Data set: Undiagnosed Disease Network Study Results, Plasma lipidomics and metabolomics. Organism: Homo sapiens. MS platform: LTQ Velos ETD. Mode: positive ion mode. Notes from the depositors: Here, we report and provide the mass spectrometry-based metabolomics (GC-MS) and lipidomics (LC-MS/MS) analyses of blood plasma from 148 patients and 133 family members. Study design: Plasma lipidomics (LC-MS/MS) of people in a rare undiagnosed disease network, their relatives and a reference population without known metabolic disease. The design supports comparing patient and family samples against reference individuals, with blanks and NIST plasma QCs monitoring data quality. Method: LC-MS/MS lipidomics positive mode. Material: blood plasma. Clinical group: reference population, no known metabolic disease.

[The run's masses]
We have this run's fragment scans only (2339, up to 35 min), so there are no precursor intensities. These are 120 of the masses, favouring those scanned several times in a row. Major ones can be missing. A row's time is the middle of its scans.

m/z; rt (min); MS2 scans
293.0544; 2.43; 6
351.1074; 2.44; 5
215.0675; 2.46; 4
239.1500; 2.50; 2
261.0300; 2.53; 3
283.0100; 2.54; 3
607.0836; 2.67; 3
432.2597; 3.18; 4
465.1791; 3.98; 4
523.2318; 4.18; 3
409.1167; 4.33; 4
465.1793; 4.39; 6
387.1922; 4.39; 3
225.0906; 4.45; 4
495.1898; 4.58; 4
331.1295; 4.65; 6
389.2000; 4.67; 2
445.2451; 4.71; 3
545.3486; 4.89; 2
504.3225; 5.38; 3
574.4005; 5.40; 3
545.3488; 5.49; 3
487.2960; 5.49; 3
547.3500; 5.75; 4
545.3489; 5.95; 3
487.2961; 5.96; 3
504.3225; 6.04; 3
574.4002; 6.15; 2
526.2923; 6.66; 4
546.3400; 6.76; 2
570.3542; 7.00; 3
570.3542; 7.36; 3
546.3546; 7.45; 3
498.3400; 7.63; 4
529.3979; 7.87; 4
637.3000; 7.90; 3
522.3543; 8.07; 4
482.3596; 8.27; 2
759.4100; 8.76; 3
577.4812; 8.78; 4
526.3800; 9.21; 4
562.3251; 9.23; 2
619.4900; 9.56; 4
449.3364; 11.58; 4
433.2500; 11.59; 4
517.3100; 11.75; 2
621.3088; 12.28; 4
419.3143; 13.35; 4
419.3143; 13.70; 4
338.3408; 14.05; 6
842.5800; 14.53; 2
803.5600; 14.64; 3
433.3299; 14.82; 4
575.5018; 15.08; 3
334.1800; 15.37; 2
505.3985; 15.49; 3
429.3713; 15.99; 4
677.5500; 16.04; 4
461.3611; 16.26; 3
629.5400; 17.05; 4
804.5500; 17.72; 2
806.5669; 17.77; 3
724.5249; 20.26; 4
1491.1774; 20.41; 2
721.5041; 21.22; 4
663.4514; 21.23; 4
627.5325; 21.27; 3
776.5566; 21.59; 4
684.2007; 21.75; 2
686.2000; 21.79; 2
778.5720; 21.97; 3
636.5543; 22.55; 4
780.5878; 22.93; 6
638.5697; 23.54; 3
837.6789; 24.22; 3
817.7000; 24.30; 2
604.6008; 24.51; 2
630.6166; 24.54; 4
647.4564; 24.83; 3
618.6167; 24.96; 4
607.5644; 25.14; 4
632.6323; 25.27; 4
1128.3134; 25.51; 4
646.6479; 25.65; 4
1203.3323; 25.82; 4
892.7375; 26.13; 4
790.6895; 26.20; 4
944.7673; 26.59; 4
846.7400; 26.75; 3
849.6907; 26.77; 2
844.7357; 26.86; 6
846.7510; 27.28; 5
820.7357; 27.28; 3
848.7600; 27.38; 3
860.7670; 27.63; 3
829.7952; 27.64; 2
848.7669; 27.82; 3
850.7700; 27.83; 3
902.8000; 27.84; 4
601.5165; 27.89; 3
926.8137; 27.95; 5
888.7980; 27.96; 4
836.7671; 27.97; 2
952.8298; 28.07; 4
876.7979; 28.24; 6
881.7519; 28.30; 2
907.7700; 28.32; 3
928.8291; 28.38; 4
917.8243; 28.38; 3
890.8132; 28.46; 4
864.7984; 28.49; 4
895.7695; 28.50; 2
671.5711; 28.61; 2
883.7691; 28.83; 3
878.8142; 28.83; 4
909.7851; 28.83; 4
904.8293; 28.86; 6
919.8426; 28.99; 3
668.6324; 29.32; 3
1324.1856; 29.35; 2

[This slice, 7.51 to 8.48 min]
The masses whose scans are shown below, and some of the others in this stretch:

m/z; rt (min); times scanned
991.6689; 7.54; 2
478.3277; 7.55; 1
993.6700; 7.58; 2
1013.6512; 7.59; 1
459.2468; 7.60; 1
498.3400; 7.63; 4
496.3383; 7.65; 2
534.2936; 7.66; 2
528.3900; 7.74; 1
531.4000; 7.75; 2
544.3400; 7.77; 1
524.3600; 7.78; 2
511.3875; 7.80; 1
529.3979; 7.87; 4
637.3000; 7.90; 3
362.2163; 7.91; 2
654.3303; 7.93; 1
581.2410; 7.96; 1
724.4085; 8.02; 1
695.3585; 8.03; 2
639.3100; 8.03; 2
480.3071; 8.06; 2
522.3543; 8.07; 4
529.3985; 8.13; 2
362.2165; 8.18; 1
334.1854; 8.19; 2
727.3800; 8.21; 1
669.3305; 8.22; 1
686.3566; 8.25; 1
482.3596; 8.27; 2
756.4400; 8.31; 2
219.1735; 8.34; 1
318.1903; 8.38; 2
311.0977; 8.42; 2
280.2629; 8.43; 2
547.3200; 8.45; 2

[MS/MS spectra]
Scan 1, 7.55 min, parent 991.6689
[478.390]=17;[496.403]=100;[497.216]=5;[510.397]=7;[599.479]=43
Composition C48H101N2O14P2+; not identified further. A better scan would help confirm this.
Fragment ions:
  599.479 C35H68O5P+
  496.403 C26H60NO3P2+

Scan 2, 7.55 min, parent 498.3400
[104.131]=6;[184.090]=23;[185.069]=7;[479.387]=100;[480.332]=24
Ion formula probably C27H48NO7+. A better scan would help confirm this. Some main peaks are unassigned, so the spectrum may be mixed.

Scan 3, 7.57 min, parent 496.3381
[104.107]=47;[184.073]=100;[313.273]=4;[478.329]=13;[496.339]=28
Lipid: LPC 16:0 (C24H50NO7P, [M+H]+). The spectrum gives chain length, not branching or attachment site.
Fragment ions:
  496.339 C24H51NO7P+ precursor
  478.329 C24H49NO6P+ loss of H2O
  313.273 C19H37O3+
  184.073 C5H15NO4P+
  104.107 C5H14NO+

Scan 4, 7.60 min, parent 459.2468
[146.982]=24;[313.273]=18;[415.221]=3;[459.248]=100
Tentatively C=COP(=O)(O)OCC(O)COC(=O)CCCCCCCCCCCCCCC or a related isomer (C21H41O7P, [M+Na]+).
Ranked candidates for C21H41O7P [M+Na]+:
  C=COP(=O)(O)OCC(O)COC(=O)CCCCCCCCCCCCCCC 0.25
  CCCCCCCCCCCCCCCC(=O)OCC(O)COP1(=O)OCCO1 (in silico) 0.10
  not listed 0.65
Fragment ions:
  459.248 C21H41NaO7P+ precursor
  415.221 C19H37NaO6P+ loss of C2H4O
  313.273 C19H37O3+
  146.982 C2H5NaO4P+

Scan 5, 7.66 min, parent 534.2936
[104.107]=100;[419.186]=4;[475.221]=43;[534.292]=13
Elutes with scan 3, and the two masses fit one molecule, C24H50NO7P, as [M+H]+ there and [M+K]+ here. A weak lead: LPC 16:0, C24H50NO7P, [M+K]+.
Fragment ions:
  534.292 C24H50KNO7P+ precursor
  475.221 C21H41KO7P+ loss of C3H9N
  104.107 C5H14NO+

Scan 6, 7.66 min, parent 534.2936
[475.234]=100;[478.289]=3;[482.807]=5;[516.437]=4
Appears at about the same time as scan 3, and the two masses fit one molecule, C24H50NO7P, as [M+H]+ there and [M+K]+ here. So this ion is probably C24H50KNO7P+.

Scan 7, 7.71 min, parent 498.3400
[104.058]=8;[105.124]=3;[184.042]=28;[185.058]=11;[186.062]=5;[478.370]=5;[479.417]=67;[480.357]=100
Ion formula probably C27H48NO7+. A better scan would help confirm this. Some main peaks are unassigned, so the spectrum may be mixed.

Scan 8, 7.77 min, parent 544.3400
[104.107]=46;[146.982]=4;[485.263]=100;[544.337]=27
Probably LPC 20:4, C28H50NO7P, as [M+H]+.
Fragment ions:
  544.337 C28H51NO7P+ precursor
  485.263 C25H42O7P+ loss of C3H9N
  104.107 C5H14NO+

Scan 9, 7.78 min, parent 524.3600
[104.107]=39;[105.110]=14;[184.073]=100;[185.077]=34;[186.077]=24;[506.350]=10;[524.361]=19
Composition C26H53NO7P+; not identified further. Likely class: Glycerophospholipids. The selected precursor is its M+2 isotope peak.

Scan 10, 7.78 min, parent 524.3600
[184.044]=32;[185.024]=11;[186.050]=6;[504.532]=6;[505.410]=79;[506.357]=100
Composition C26H53NO7P+; not identified further. The selected precursor is its M+2 isotope peak.

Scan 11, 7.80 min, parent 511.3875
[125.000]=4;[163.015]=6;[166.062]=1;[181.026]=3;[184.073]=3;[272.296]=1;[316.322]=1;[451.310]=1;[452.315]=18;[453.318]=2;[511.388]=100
Ion formula probably C32H51N2O3+. This ion alone may not settle the call.
Fragment ions:
  511.388 C32H51N2O3+ precursor
  452.315 C29H42NO3+ loss of C3H9N

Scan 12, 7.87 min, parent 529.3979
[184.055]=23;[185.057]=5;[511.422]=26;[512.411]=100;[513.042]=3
Ion formula probably C32H53N2O4+. A better scan would help confirm this. Some main peaks are unassigned, so the spectrum may be mixed.

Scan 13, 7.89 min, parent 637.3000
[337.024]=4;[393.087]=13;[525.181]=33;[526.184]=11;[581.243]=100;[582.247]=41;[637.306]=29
Ion formula probably C33H51O8P2+.
Ranked candidates for C33H50O8P2 [M+H]+:
  CC(C)(C)c1ccc(OP2(=O)OCC3(CO2)COP(=O)(Oc2ccc(C(C)(C)C)cc2C(C)(C)C)OC3)c(C(C)(C)C)c1 0.47
  not listed 0.53
Fragment ions:
  637.306 C33H51O8P2+ precursor
  581.243 C29H43O8P2+ loss of C4H8
  525.181 C25H35O8P2+
  393.087 C15H23O8P2+

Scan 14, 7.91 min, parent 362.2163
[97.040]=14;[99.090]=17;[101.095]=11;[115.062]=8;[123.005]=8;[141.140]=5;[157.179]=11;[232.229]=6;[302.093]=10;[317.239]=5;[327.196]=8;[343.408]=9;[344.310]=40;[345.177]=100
Composition C17H32NO7+; not identified further. A better scan would help confirm this.

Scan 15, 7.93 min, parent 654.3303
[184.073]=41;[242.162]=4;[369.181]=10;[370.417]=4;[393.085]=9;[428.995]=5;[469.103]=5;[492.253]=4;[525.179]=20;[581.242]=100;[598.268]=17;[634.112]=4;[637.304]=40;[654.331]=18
Ion formula probably C33H54NO8P2+.
Fragment ions:
  654.331 C33H54NO8P2+ precursor
  637.304 C33H51O8P2+ loss of NH3
  598.268 C29H46NO8P2+ loss of C4H8
  581.242 C29H43O8P2+ loss of C4H11N
  525.179 C25H35O8P2+
  393.085 C15H23O8P2+
  369.181 C19H30O5P+
  184.073 C5H15NO4P+

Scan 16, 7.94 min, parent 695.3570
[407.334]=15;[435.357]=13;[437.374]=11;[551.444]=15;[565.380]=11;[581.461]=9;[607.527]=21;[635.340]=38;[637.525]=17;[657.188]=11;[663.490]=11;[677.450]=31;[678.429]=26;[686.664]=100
Ion formula probably C35H57N2O8P2+. This ion alone may not settle the call.

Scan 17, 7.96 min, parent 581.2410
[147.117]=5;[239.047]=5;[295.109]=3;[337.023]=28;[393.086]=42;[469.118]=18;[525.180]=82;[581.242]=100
Neutral losses: C4H8 to 525.180. Low-mass fragments fit 147.117 C11H15+. Formula candidates: C29H43O8P2+, score 0.14.

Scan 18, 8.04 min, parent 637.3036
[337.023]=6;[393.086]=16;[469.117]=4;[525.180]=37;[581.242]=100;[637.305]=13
Ion formula probably C33H51O8P2+. This ion alone may not settle the call.
Fragment ions:
  637.305 C33H51O8P2+ precursor
  581.242 C29H43O8P2+ loss of C4H8
  525.180 C25H35O8P2+
  393.086 C15H23O8P2+
  337.023 C11H15O8P2+

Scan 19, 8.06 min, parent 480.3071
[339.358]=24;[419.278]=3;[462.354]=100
Ion formula probably C23H47NO7P+. Some main peaks are unassigned, so the spectrum may be mixed.

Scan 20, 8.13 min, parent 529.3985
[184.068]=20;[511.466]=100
Ion formula probably C32H53N2O4+. Some main peaks are unassigned, so the spectrum may be mixed.

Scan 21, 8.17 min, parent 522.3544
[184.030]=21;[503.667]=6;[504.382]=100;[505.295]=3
Ion formula probably C26H53NO7P+. Some main peaks are unassigned, so the spectrum may be mixed.

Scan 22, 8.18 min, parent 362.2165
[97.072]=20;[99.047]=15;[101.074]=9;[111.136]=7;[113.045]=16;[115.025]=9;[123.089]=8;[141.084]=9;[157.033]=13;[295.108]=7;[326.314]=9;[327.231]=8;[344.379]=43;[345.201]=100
Composition C17H32NO7+; not identified further. A better scan would help confirm this.

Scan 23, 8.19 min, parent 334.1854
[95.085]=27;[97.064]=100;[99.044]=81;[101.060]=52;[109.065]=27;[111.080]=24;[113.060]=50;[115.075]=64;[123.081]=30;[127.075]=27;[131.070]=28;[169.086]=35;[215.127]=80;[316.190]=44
Ion formula probably C15H28NO7+. This spectrum alone may not be enough to confirm it.
Fragment ions:
  215.127 C11H19O4+
  169.086 C9H13O3+
  131.070 C6H11O3+
  127.075 C7H11O2+
  123.081 C8H11O+
  115.075 C6H11O2+
  113.060 C6H9O2+
  111.080 C7H11O+
  109.065 C7H9O+
  101.060 C5H9O2+
  99.044 C5H7O2+
  97.064 C6H9O+
  95.085 C7H11+

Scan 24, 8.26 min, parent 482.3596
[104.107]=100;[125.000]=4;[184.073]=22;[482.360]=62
Probably LPC O-16:0, C24H52NO6P, as [M+H]+.
Fragment ions:
  482.360 C24H53NO6P+ precursor
  184.073 C5H15NO4P+
  125.000 C2H6O4P+
  104.107 C5H14NO+

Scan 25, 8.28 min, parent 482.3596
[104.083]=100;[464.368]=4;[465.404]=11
Composition C24H53NO6P+; not identified further. Likely class: Glycerophospholipids. A better scan would help confirm this.

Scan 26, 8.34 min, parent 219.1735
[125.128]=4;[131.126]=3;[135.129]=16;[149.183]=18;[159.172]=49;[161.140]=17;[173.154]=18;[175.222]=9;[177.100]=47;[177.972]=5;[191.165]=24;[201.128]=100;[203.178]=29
Ion formula probably C15H23O+. A better scan would help confirm this.

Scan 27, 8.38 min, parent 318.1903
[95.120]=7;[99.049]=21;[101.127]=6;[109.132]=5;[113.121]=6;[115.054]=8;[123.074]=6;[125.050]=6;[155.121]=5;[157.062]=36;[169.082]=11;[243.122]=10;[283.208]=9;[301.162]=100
Ion formula probably C15H28NO6+. A better scan would help confirm this.

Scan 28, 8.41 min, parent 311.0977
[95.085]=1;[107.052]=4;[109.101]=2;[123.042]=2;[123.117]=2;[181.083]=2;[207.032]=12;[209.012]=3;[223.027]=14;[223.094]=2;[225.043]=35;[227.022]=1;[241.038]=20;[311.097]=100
Reads as siloxane background ion.

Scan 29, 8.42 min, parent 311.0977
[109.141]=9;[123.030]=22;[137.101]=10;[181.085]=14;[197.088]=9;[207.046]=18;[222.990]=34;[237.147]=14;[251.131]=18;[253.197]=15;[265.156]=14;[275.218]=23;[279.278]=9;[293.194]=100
Reads as siloxane background ion. A better scan would help confirm this.

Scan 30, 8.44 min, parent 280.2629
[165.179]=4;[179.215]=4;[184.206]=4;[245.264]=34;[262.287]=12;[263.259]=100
Ion formula probably C18H34NO+.

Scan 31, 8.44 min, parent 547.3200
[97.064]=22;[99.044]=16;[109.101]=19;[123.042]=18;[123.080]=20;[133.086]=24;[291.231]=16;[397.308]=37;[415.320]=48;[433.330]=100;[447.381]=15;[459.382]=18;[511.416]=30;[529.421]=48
Low-mass fragments fit 133.086 C6H13O3+, 123.080 C8H11O+, 109.101 C8H13+, 99.044 C5H7O2+.

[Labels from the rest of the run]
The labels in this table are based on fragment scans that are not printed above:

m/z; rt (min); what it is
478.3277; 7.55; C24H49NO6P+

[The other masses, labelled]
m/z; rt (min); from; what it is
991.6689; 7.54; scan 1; probably C48H101N2O14P2+
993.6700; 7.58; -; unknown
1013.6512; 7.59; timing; probably [2M+Na]+ of the molecule that gives 496.3383 (LPC 16:0)
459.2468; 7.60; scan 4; tentatively C=COP(=O)(O)OCC(O)COC(=O)CCCCCCCCCCCCCCC or an isomer, C21H41O7P [M+Na]+
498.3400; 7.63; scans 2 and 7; tentatively C27H48NO7+ (the spectrum may be mixed)
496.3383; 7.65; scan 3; LPC 16:0, C24H50NO7P [M+H]+
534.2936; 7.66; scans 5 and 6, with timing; probably [M+K]+ of the molecule that gives 496.3383 (LPC 16:0)
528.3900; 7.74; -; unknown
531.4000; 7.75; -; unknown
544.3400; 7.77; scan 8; likely LPC 20:4, C28H50NO7P [M+H]+
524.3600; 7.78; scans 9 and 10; perhaps an isotope peak of C26H53NO7P+
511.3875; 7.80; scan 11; tentatively C32H51N2O3+
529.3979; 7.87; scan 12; tentatively C32H53N2O4+ (the spectrum may be mixed)
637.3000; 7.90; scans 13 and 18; tentatively C33H51O8P2+
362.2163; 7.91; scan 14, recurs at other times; probably C17H32NO7+ (perhaps background, or a peak's tail)
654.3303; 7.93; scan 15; tentatively C33H54NO8P2+
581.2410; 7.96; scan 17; unknown
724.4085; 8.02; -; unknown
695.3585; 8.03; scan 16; tentatively C35H57N2O8P2+
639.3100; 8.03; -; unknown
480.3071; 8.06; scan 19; tentatively C23H47NO7P+ (the spectrum may be mixed)
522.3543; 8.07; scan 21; tentatively C26H53NO7P+ (the spectrum may be mixed)
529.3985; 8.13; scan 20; tentatively C32H53N2O4+ (the spectrum may be mixed)
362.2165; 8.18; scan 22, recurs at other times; probably C17H32NO7+ (perhaps background, or a peak's tail)
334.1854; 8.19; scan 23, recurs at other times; tentatively C15H28NO7+ (perhaps background, or a peak's tail)
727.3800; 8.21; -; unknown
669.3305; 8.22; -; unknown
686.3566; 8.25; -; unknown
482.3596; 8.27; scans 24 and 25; likely LPC O-16:0, C24H52NO6P [M+H]+
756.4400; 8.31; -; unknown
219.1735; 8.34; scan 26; tentatively C15H23O+
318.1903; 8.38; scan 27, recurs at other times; tentatively C15H28NO6+ (perhaps background, or a peak's tail)
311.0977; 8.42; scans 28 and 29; probably a siloxane background ion
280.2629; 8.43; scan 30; tentatively C18H34NO+
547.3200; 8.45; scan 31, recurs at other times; unknown (perhaps background, or a peak's tail)

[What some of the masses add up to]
- At 7.65 min, 3 masses probably come from one molecule, LPC 16:0 (C24H50NO7P): 496.3383 [M+H]+, 534.2936 [M+K]+ and 1013.6512 [2M+Na]+.